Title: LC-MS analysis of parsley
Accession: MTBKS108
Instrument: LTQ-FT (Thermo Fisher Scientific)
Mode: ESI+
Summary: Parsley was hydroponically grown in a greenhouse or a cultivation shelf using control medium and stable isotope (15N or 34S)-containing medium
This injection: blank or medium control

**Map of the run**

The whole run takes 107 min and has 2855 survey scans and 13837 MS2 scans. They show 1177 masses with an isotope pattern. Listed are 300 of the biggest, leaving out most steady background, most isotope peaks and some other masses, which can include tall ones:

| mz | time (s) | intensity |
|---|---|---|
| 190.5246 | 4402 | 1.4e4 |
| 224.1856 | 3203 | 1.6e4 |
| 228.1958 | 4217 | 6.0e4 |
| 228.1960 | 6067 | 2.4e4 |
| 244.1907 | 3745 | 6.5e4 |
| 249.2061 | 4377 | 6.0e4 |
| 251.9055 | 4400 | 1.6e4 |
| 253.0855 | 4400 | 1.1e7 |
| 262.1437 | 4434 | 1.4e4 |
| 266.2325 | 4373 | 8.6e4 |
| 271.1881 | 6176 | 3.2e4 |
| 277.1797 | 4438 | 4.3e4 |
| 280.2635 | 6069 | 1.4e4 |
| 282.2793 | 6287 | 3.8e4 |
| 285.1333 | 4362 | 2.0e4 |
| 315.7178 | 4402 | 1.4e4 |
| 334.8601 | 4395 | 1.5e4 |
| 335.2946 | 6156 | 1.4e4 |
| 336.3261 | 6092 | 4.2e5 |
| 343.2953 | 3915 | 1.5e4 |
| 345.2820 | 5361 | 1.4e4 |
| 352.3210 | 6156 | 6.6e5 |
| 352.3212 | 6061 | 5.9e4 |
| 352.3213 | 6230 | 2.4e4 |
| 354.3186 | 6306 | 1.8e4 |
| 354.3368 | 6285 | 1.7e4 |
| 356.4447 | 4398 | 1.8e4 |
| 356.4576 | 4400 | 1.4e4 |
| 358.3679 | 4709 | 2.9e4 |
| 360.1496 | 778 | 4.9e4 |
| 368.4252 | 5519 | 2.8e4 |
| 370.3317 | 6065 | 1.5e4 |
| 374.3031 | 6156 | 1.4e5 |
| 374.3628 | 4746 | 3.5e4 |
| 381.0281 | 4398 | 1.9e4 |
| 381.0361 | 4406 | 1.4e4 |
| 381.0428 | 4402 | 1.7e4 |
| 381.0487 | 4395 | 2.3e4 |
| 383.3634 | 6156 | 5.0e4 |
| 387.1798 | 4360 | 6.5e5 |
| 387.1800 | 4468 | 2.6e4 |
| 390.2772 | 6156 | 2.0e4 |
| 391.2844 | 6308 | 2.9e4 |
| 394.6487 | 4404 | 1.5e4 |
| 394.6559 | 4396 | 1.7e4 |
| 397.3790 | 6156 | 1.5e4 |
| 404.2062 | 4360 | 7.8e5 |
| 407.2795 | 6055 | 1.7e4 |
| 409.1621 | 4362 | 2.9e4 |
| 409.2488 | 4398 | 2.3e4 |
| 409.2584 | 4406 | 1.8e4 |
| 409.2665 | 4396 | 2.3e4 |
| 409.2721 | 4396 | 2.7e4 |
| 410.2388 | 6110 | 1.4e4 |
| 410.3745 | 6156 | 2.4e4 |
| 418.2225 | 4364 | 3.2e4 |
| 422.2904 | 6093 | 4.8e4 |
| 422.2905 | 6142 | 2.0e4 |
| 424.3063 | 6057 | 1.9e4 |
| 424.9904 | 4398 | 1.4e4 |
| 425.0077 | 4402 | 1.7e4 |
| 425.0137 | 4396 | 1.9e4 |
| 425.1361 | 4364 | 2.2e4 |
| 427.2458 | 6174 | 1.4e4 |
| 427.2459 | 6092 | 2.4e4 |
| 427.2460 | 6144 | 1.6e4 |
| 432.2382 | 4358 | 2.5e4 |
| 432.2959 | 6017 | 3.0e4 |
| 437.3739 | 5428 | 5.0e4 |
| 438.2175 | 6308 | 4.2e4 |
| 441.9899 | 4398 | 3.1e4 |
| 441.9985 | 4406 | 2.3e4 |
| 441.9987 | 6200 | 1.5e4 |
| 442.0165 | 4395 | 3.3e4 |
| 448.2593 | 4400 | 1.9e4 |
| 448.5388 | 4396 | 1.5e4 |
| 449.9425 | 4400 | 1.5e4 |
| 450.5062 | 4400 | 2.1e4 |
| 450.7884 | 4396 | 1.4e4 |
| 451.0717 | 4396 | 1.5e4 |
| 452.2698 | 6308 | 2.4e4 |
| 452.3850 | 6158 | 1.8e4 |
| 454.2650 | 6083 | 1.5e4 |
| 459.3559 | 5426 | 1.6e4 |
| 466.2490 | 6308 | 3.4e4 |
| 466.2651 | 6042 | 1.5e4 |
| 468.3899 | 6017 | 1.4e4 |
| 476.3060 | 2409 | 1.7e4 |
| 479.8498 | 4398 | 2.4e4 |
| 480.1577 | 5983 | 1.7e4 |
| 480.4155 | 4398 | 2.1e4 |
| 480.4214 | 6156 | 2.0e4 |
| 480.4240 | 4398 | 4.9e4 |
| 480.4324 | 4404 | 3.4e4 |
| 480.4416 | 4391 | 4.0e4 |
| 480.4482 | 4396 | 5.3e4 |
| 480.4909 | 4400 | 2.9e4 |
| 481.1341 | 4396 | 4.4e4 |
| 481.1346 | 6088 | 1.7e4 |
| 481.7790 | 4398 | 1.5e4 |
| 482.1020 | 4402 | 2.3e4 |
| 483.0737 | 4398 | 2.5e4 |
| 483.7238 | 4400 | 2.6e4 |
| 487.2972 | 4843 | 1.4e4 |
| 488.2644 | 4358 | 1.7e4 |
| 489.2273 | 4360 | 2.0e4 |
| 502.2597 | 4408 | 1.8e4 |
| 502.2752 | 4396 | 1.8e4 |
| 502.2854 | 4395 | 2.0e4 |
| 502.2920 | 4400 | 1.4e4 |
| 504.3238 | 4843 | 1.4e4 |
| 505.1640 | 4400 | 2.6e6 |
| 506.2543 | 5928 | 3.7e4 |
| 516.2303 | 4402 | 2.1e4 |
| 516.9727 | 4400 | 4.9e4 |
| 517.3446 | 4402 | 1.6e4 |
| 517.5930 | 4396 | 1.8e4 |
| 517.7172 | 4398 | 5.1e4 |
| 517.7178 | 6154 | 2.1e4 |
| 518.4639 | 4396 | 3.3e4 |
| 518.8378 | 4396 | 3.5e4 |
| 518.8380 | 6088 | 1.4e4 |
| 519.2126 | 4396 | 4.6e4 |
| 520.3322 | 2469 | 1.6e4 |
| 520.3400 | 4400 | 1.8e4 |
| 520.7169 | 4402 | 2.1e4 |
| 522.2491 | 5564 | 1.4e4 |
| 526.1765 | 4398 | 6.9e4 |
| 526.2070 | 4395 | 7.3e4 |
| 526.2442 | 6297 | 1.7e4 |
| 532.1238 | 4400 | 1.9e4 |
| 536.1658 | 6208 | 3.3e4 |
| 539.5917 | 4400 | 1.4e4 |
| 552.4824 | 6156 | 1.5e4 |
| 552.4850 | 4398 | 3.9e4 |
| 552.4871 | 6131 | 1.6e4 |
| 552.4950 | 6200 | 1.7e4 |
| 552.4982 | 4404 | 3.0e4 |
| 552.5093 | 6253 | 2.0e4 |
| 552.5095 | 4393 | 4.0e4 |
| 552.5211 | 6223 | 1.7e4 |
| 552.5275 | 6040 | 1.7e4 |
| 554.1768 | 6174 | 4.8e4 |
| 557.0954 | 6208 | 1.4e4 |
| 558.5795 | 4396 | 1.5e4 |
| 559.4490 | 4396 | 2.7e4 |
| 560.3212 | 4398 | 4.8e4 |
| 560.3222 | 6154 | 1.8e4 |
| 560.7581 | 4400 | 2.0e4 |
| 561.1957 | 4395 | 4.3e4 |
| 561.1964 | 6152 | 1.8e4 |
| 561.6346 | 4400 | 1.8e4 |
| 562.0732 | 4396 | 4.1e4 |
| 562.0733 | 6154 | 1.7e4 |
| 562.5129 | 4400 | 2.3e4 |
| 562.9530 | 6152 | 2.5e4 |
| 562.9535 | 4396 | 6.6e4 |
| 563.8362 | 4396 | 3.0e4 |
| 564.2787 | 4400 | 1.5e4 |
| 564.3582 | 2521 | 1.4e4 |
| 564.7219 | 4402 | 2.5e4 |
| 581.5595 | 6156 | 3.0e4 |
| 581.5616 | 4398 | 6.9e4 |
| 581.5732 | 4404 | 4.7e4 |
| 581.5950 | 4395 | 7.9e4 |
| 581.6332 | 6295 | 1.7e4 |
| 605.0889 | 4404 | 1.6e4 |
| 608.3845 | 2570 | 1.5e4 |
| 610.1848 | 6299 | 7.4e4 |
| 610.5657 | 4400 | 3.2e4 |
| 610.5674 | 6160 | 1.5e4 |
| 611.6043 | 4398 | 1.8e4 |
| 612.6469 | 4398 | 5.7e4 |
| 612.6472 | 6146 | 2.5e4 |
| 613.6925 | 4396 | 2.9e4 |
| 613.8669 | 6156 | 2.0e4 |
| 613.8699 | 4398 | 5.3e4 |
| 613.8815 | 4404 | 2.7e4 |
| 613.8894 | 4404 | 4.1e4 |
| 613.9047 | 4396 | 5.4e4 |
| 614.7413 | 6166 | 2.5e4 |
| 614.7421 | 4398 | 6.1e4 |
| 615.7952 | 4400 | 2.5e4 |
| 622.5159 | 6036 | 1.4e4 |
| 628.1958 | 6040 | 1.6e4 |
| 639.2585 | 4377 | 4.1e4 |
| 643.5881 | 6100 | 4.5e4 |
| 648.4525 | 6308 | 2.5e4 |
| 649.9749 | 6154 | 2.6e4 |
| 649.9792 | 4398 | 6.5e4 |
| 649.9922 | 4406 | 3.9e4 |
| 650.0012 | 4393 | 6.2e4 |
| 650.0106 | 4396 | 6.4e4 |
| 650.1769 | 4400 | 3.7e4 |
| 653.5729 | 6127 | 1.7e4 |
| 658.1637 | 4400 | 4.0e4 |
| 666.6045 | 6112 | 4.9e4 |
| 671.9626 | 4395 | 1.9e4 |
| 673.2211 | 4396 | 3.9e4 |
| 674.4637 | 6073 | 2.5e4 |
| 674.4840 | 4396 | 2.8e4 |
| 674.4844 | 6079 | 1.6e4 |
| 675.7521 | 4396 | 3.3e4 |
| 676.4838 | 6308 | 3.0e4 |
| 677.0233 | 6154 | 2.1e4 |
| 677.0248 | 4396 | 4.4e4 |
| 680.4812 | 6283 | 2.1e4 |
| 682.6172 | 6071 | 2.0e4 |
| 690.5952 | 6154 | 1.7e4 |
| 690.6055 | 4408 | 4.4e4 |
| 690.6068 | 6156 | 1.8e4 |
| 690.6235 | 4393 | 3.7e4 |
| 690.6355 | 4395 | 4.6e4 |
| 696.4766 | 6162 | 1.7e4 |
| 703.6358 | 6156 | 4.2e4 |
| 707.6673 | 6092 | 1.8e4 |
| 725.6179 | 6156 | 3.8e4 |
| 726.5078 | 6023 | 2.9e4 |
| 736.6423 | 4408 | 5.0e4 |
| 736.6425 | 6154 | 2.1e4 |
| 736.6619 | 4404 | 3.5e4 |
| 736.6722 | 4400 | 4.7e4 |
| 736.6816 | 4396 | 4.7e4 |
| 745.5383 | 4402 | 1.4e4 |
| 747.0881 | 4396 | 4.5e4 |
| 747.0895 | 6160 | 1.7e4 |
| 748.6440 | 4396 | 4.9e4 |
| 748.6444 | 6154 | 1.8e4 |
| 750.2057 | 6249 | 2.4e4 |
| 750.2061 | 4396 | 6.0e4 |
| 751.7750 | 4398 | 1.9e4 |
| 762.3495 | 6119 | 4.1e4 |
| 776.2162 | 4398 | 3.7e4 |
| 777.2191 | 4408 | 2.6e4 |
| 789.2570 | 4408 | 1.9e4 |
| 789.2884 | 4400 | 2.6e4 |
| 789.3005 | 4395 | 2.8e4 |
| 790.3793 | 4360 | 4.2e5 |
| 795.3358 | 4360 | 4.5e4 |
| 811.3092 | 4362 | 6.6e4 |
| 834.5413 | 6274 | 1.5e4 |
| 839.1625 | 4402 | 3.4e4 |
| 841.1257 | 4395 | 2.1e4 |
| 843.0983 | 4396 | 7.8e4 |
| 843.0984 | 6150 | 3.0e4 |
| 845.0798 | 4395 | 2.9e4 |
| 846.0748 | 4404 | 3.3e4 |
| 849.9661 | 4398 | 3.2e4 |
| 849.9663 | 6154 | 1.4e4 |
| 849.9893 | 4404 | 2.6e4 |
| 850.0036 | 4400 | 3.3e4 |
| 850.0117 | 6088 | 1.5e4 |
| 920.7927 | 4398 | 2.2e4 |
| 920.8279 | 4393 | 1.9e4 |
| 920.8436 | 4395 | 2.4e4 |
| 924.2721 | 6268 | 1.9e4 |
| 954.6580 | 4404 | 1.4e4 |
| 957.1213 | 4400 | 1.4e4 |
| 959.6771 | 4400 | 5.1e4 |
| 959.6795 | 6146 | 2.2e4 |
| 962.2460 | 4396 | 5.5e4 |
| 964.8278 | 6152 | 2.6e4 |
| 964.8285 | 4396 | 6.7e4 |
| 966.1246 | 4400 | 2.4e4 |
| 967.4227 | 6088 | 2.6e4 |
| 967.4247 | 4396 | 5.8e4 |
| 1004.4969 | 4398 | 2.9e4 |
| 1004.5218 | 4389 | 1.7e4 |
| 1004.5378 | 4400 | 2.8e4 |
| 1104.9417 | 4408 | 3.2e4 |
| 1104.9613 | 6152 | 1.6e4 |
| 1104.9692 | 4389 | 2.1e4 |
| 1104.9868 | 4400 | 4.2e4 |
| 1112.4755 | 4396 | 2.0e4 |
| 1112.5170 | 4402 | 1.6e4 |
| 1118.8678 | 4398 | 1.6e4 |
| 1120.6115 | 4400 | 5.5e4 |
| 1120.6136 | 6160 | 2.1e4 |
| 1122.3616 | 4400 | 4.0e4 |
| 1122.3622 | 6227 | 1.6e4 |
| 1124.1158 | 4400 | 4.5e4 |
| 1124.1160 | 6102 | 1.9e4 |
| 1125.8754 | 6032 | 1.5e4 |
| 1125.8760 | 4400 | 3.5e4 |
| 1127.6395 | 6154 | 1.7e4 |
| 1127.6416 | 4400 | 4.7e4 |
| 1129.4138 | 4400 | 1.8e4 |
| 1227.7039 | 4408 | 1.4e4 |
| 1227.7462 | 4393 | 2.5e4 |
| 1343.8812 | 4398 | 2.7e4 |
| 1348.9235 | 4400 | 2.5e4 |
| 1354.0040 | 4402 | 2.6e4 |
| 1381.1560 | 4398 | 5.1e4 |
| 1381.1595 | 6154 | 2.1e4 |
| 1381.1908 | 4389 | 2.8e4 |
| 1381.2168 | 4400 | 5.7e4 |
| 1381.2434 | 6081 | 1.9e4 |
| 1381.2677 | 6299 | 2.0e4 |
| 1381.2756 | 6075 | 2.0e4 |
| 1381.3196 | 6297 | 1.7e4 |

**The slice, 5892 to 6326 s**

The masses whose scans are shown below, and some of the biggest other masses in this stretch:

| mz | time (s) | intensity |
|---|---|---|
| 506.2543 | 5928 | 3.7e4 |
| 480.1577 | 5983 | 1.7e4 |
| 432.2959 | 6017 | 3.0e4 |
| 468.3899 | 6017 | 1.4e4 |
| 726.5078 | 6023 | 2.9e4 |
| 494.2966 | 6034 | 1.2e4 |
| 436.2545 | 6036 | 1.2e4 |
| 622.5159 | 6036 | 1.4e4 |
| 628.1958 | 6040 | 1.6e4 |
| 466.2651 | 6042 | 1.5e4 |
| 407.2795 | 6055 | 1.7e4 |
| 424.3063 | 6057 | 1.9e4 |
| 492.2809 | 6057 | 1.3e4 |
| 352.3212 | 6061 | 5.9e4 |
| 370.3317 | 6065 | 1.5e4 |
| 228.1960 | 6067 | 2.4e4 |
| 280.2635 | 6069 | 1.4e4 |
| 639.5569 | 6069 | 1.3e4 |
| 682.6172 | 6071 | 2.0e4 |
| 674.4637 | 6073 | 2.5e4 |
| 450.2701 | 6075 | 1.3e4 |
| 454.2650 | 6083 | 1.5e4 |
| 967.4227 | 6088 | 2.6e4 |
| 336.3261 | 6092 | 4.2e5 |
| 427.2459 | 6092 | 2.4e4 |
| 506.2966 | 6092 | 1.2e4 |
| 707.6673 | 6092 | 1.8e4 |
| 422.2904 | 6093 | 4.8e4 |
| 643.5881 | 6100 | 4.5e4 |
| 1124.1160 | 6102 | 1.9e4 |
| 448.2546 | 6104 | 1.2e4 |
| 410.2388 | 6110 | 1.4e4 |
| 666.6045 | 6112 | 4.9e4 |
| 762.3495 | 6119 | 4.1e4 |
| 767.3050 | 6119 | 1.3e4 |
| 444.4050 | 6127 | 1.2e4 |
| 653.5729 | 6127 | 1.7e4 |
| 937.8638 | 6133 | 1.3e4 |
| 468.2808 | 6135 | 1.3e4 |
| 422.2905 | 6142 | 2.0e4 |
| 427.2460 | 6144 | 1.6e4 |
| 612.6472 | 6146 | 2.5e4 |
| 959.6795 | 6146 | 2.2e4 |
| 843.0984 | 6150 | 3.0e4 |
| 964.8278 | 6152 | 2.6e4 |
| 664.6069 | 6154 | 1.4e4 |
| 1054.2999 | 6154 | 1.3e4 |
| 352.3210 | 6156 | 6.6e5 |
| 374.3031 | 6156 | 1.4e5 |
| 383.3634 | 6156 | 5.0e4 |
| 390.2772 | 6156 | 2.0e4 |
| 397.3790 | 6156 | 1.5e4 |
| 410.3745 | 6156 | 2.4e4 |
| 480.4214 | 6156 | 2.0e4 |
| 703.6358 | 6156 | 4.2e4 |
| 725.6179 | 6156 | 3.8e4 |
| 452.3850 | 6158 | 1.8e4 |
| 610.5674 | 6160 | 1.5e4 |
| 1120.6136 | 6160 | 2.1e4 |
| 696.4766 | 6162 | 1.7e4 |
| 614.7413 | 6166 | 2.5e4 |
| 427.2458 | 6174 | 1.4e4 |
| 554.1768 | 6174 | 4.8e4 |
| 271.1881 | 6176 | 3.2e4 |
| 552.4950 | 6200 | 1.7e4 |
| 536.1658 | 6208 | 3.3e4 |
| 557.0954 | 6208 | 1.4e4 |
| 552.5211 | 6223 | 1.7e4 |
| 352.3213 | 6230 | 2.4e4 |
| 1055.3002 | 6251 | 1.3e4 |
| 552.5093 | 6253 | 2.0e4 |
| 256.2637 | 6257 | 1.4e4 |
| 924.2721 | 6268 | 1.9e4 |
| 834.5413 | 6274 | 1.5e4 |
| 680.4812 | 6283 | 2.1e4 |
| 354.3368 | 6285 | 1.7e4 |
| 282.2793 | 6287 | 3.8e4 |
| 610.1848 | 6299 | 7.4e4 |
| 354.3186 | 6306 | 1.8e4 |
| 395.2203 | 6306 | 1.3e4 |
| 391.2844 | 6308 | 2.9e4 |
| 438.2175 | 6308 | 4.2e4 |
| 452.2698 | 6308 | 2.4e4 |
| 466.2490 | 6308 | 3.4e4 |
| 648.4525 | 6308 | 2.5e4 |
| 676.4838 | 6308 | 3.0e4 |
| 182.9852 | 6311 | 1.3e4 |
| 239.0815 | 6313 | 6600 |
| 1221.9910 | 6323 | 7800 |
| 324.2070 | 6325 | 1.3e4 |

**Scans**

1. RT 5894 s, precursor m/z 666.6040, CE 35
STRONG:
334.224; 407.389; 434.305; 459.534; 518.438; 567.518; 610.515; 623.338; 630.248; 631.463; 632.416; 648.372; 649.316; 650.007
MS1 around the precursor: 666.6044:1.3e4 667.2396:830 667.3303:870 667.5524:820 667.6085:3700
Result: Tentative composition C41H80NO5+. A better scan would help confirm this. Much of the strong signal is not assigned to this ion.

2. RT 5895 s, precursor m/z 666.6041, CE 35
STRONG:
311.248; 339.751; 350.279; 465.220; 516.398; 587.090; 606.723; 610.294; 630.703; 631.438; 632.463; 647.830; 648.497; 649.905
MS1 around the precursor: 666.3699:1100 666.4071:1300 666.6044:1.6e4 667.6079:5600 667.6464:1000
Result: Tentative composition C41H80NO5+. A better scan would help confirm this. Much of the strong signal is not assigned to this ion.

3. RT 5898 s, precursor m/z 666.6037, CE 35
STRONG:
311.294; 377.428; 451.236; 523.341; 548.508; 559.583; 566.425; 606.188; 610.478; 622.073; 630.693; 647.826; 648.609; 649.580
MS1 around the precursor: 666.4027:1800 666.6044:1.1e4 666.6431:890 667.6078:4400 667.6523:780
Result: Tentative composition C41H80NO5+. Much of the strong signal is not assigned to this ion.

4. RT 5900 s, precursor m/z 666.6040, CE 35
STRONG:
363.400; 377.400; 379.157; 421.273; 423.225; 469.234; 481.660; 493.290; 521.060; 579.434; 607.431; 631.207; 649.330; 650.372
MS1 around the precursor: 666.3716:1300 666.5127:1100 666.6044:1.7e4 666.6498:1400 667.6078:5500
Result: Tentative composition C41H80NO5+. A better scan would help confirm this. Much of the strong signal is not assigned to this ion.

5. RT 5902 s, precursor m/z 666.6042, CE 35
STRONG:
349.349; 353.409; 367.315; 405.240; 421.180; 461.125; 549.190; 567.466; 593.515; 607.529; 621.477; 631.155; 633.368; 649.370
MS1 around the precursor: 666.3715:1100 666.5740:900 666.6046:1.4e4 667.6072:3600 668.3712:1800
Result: Tentative composition C41H80NO5+. A better scan would help confirm this. Much of the strong signal is not assigned to this ion.

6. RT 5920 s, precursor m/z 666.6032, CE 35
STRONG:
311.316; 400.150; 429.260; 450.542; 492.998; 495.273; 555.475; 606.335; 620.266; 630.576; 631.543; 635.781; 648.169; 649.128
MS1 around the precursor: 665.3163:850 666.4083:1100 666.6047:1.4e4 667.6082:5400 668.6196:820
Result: Tentative composition C41H80NO5+. A better scan would help confirm this. Much of the strong signal is not assigned to this ion.

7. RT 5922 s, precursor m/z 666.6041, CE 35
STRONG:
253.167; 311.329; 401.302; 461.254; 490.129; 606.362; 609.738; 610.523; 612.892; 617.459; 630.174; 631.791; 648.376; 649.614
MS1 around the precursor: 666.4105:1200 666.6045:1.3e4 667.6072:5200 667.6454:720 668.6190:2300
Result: Tentative composition C41H80NO5+. A better scan would help confirm this. Much of the strong signal is not assigned to this ion.

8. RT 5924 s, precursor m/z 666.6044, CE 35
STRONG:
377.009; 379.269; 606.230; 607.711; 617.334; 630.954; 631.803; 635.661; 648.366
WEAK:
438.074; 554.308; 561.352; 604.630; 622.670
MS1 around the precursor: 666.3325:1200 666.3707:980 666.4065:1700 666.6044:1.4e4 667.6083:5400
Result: Tentative composition C41H80NO5+. A better scan would help confirm this. Much of the strong signal is not assigned to this ion.

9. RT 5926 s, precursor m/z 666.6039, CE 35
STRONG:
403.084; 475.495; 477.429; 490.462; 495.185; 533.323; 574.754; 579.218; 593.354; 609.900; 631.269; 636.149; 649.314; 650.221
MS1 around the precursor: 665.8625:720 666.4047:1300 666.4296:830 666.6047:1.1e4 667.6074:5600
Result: Tentative composition C41H80NO5+. A better scan would help confirm this. Much of the strong signal is not assigned to this ion.

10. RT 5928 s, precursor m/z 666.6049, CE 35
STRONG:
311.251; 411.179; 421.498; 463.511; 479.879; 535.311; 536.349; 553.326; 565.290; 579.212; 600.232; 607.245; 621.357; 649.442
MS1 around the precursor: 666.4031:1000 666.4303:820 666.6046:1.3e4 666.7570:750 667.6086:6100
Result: Tentative composition C41H80NO5+. A better scan would help confirm this. Much of the strong signal is not assigned to this ion.

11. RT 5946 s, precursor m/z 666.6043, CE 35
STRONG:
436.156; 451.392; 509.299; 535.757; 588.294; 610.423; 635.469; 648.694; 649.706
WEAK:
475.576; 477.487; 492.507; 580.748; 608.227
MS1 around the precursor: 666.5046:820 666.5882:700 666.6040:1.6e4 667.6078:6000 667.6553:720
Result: Tentative composition C41H80NO5+. A better scan would help confirm this. Much of the strong signal is not assigned to this ion.

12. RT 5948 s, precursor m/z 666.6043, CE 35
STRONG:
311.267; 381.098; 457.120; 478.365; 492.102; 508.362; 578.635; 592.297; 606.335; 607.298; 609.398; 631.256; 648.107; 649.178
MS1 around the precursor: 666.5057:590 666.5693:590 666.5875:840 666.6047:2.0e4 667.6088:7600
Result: Tentative composition C41H80NO5+. A better scan would help confirm this. Much of the strong signal is not assigned to this ion.

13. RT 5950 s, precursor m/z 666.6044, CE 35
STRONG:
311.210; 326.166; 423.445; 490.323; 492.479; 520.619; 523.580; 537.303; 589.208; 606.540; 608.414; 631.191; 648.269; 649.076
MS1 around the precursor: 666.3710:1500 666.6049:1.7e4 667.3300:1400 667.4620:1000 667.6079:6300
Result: Tentative composition C41H80NO5+. A better scan would help confirm this. Much of the strong signal is not assigned to this ion.

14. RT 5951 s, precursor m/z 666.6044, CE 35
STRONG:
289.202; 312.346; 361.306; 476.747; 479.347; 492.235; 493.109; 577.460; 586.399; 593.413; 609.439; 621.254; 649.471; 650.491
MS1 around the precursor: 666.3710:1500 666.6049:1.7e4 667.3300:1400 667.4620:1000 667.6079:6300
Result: Tentative composition C41H80NO5+. A better scan would help confirm this. Much of the strong signal is not assigned to this ion.

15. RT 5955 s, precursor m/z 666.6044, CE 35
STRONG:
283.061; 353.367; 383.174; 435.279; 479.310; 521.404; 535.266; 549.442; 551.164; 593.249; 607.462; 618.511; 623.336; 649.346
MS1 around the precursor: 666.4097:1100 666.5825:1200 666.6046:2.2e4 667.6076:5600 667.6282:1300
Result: Tentative composition C41H80NO5+. A better scan would help confirm this. Much of the strong signal is not assigned to this ion.

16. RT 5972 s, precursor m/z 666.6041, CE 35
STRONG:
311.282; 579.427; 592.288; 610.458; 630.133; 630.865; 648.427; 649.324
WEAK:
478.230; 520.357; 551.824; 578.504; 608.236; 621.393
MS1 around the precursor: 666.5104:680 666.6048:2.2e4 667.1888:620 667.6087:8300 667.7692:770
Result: Tentative composition C41H80NO5+. A better scan would help confirm this. Much of the strong signal is not assigned to this ion.

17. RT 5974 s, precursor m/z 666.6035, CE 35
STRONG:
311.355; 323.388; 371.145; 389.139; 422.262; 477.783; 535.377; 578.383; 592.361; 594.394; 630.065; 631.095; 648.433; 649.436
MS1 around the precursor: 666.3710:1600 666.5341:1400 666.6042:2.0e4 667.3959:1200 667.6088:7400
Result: Tentative composition C41H80NO5+. A better scan would help confirm this. Much of the strong signal is not assigned to this ion.

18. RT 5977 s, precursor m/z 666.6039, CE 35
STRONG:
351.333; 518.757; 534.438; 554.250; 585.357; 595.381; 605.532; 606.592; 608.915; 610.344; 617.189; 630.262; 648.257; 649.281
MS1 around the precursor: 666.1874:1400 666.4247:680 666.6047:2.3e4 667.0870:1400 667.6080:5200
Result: Tentative composition C41H80NO5+. A better scan would help confirm this. Much of the strong signal is not assigned to this ion.

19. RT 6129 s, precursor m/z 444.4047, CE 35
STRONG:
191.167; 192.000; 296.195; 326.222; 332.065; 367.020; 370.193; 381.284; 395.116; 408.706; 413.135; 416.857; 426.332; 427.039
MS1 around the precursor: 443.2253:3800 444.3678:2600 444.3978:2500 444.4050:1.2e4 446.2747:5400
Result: Tentative composition C26H54NO4+. Much of the strong signal is not assigned to this ion.

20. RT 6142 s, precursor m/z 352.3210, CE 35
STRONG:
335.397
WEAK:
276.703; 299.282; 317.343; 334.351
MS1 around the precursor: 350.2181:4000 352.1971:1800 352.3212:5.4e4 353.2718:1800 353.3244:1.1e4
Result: The ion is C22H42NO2+. A better scan would help confirm this. Much of the strong signal is not assigned to this ion.

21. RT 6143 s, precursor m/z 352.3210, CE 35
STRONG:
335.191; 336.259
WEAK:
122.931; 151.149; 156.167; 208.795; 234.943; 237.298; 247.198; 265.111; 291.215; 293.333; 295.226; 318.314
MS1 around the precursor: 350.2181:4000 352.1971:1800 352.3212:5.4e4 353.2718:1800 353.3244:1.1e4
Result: The ion is C22H42NO2+. A better scan would help confirm this. Much of the strong signal is not assigned to this ion.

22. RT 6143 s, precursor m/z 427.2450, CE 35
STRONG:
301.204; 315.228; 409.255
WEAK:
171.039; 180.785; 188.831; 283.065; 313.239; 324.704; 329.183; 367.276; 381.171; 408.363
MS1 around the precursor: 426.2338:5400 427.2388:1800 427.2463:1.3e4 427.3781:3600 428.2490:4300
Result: Unknown.

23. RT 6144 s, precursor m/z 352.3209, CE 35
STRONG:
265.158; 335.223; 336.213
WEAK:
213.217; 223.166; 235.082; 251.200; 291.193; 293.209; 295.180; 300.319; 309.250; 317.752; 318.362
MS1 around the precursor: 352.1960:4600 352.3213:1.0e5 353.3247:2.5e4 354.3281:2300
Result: Tentative composition C22H42NO2+. Much of the strong signal is not assigned to this ion.

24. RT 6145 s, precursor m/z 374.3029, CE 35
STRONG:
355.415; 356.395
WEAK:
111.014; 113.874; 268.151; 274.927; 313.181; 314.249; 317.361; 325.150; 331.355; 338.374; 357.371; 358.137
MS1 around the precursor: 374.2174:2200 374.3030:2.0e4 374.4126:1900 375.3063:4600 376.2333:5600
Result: Elutes with scan 20, and together they fit one molecule, C22H41NO2, as [M+H]+ there and [M+Na]+ here. So this ion is probably C22H41NNaO2+.

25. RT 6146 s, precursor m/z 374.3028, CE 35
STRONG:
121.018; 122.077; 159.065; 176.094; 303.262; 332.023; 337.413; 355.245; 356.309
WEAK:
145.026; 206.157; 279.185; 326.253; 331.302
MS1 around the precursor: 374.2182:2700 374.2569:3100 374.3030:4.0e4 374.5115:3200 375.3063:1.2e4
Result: Elutes with scan 20, and the two masses fit one molecule, C22H41NO2, as [M+H]+ there and [M+Na]+ here. The ion is then C22H41NNaO2+.

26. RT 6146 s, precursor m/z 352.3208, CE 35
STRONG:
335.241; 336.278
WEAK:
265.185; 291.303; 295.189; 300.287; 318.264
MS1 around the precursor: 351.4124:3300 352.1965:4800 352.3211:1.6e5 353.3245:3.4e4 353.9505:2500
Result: The ion is C22H42NO2+. A better scan would help confirm this. Much of the strong signal is not assigned to this ion.

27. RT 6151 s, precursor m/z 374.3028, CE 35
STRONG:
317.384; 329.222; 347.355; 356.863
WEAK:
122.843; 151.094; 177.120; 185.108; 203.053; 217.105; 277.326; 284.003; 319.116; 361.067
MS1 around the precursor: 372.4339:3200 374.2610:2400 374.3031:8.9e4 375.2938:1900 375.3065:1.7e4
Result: Elutes with scan 20, and together they fit one molecule, C22H41NO2, as [M+H]+ there and [M+Na]+ here. So this ion is probably C22H41NNaO2+.

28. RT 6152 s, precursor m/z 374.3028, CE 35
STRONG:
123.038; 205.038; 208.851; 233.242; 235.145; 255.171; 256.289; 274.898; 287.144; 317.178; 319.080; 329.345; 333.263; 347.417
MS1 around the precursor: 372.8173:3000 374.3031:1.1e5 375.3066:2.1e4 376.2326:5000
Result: Appears at about the same time as scan 20, and together they fit one molecule, C22H41NO2, as [M+H]+ there and [M+Na]+ here. So this ion is probably C22H41NNaO2+.

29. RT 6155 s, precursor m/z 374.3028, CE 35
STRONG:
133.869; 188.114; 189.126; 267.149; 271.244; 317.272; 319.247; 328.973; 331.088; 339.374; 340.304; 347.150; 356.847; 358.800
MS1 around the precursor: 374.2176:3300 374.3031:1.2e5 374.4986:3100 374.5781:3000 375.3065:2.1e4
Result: This mass peaks at the same time as that of scan 20, and together they fit one molecule, C22H41NO2, as [M+H]+ there and [M+Na]+ here. So this ion is probably C22H41NNaO2+.

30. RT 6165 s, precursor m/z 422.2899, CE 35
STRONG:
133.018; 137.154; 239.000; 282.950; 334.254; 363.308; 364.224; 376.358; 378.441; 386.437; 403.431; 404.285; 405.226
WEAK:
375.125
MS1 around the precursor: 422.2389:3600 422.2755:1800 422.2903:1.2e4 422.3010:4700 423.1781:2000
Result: Tentative composition C24H40NO5+. Much of the strong signal is not assigned to this ion.

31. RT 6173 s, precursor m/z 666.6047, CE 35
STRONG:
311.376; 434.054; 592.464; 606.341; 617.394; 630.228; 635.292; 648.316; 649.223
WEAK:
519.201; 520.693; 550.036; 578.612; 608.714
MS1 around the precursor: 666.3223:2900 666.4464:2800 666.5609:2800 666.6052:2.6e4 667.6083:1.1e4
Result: Tentative composition C41H80NO5+. A better scan would help confirm this. Much of the strong signal is not assigned to this ion.

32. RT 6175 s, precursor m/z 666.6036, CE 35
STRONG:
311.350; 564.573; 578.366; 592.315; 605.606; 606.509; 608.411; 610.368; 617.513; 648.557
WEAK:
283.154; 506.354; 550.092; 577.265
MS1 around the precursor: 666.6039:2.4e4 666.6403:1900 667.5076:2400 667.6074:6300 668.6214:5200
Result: Tentative composition C41H80NO5+. A better scan would help confirm this. Much of the strong signal is not assigned to this ion.

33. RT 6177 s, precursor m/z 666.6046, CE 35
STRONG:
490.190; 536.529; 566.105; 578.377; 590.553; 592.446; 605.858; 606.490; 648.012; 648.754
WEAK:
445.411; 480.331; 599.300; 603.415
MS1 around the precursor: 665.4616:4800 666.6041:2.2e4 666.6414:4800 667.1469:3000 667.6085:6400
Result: Tentative composition C41H80NO5+. A better scan would help confirm this. Much of the strong signal is not assigned to this ion.

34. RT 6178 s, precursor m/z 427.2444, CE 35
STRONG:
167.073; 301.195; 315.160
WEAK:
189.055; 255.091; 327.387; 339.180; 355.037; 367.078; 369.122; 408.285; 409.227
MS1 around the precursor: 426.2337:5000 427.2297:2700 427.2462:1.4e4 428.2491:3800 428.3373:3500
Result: Ranked ion formulas (unconfirmed): C24H36NaO5+, score 0.09.

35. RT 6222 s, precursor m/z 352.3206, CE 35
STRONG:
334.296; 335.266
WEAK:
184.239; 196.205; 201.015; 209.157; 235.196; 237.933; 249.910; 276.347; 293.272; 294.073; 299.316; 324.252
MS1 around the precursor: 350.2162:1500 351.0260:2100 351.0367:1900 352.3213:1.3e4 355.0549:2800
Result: Tentative composition C22H42NO2+. Much of the strong signal is not assigned to this ion.

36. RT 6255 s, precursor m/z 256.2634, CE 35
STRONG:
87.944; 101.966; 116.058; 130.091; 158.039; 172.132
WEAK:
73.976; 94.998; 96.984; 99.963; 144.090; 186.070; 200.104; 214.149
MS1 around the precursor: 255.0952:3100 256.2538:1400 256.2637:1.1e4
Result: Tentative composition C16H34NO+. Much of the strong signal is not assigned to this ion.

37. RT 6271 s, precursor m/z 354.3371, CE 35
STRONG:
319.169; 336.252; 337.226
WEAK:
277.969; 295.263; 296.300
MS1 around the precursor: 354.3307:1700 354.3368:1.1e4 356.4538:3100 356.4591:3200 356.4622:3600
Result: Tentative composition C22H44NO2+. A better scan would help confirm this. Much of the strong signal is not assigned to this ion.

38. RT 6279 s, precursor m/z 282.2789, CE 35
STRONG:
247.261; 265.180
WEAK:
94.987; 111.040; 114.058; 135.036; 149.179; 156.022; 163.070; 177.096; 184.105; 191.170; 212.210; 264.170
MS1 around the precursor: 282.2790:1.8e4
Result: Tentative composition C18H36NO+. Much of the strong signal is not assigned to this ion.

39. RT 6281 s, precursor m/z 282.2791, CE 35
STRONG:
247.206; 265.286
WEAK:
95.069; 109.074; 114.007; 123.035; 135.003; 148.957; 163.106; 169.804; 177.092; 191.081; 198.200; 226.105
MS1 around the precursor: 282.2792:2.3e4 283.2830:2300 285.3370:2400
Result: Tentative composition C18H36NO+. A better scan would help confirm this. Much of the strong signal is not assigned to this ion.

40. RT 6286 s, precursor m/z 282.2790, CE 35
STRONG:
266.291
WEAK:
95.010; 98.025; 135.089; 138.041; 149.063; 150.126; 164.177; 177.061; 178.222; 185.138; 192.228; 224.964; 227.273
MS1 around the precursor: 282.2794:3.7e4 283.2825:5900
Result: Tentative composition C18H36NO+. Much of the strong signal is not assigned to this ion.

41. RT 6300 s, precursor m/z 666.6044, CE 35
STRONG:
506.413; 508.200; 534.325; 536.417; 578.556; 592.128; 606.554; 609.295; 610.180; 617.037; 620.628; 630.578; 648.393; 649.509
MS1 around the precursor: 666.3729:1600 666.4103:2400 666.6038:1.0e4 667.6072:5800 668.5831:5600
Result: Tentative composition C41H80NO5+. A better scan would help confirm this. Much of the strong signal is not assigned to this ion.

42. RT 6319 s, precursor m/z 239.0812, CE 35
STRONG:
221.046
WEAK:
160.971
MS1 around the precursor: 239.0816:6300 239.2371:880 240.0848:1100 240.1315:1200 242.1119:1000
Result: Ranked ion formulas (unconfirmed): C14H11N2O2+, score 0.82. If right, neutral C14H10N2O2, [M+H]+.

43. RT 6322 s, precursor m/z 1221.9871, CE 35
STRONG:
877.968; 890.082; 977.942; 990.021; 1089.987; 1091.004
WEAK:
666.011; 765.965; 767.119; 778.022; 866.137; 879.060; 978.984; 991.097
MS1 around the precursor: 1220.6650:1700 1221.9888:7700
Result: Tentatively the lipid PE 70:10 (C75H130NO8P, [M+NH4]+). Estimated probability 0.57.
Peak formulas, by exact mass: m/z 1091.004 C72H133NO3P+ | m/z 990.021 C69H131NO+•

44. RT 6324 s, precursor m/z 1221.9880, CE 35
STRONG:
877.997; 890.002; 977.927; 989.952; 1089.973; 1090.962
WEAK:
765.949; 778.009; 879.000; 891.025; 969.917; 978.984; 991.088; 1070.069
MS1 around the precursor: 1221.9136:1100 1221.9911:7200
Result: Tentative composition C75H134N2O8P+.

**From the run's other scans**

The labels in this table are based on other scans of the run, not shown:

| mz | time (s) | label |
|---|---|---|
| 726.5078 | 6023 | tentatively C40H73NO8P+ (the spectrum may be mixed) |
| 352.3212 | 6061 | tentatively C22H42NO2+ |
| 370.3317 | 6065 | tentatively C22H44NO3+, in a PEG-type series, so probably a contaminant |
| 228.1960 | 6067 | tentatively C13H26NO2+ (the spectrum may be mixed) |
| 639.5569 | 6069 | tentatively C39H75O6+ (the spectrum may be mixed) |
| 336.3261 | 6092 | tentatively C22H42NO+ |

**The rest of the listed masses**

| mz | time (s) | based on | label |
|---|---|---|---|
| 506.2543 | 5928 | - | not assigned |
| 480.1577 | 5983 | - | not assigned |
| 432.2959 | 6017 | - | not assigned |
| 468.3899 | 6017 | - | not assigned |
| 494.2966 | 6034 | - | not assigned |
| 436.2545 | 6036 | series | likely an ethoxylated polymer, in a series 44.026 Da apart in neutral mass |
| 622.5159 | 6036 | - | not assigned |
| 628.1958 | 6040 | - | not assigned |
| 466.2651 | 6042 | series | likely an ethoxylated polymer, in a series 44.026 Da apart in neutral mass |
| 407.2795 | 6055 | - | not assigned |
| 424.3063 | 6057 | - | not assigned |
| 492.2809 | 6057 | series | likely an ethoxylated polymer, in a series 44.026 Da apart in neutral mass |
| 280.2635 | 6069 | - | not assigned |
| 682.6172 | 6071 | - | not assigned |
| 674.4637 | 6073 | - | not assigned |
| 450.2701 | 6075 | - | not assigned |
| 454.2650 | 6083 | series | likely an ethoxylated polymer, in a series 44.026 Da apart in neutral mass |
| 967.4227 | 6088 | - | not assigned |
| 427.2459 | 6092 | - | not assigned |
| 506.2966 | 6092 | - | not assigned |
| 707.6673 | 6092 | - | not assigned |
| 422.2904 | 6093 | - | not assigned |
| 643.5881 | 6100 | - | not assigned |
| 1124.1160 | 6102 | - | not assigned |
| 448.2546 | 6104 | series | likely an ethoxylated polymer, in a series 44.026 Da apart in neutral mass |
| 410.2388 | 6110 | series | likely an ethoxylated polymer, in a series 44.026 Da apart in neutral mass |
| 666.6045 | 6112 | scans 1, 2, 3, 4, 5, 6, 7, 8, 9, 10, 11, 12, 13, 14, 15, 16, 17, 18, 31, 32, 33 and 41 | tentatively C41H80NO5+ (the spectrum may be mixed) |
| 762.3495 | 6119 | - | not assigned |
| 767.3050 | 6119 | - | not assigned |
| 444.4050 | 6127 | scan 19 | tentatively C26H54NO4+ (the spectrum may be mixed) |
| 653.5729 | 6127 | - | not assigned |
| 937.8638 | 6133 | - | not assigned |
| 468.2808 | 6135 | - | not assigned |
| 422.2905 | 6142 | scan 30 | tentatively C24H40NO5+ (the spectrum may be mixed) |
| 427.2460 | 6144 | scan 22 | not assigned |
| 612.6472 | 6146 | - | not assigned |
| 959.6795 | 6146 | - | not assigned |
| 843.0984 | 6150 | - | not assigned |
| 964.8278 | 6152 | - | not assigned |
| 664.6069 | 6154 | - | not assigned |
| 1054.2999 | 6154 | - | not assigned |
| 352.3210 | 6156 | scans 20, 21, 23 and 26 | probably C22H42NO2+ (the spectrum may be mixed), which with 374.3031, 390.2772, 703.6358 and 725.6179 fits [M+H]+ of C22H41NO2 |
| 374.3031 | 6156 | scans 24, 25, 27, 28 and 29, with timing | probably [M+Na]+ of the molecule that gives 352.3210 (C22H41NO2) |
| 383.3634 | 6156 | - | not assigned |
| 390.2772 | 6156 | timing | probably [M+K]+ of the molecule that gives 352.3210 (C22H41NO2) |
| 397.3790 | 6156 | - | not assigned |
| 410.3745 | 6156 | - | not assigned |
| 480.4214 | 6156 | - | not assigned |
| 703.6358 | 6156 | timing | probably [2M+H]+ of the molecule that gives 352.3210 (C22H41NO2) |
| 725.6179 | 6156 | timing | probably [2M+Na]+ of the molecule that gives 352.3210 (C22H41NO2) |
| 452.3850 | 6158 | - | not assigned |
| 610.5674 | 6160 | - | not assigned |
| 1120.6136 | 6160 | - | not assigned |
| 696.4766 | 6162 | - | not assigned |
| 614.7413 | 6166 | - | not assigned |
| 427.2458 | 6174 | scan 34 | not assigned |
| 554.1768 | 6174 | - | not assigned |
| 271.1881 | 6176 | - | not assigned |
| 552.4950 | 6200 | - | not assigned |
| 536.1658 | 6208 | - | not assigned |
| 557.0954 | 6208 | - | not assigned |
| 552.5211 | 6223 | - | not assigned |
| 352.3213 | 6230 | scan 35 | tentatively C22H42NO2+ (the spectrum may be mixed) |
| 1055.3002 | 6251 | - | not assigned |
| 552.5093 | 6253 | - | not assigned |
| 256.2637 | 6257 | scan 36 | tentatively C16H34NO+ (the spectrum may be mixed) |
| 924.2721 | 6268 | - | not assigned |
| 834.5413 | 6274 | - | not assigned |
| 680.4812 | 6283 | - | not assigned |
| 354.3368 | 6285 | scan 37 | tentatively C22H44NO2+ (the spectrum may be mixed) |
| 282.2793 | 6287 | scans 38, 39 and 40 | tentatively C18H36NO+ (the spectrum may be mixed), in a PEG-type series, so probably a contaminant |
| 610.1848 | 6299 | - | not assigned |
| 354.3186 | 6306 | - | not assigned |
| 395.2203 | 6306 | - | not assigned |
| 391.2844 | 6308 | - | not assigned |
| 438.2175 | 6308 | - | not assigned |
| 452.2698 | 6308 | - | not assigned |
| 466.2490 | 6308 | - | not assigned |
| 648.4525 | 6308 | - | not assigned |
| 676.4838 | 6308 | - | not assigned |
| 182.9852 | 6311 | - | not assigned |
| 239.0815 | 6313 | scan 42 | not assigned |
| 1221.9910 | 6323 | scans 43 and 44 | tentatively PE 70:10, C75H130NO8P [M+NH4]+ |
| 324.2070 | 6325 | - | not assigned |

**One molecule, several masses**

- At 6156 s, 5 masses probably come from one molecule, C22H41NO2: 352.3210 [M+H]+, 374.3031 [M+Na]+, 390.2772 [M+K]+, 703.6358 [2M+H]+ and 725.6179 [2M+Na]+.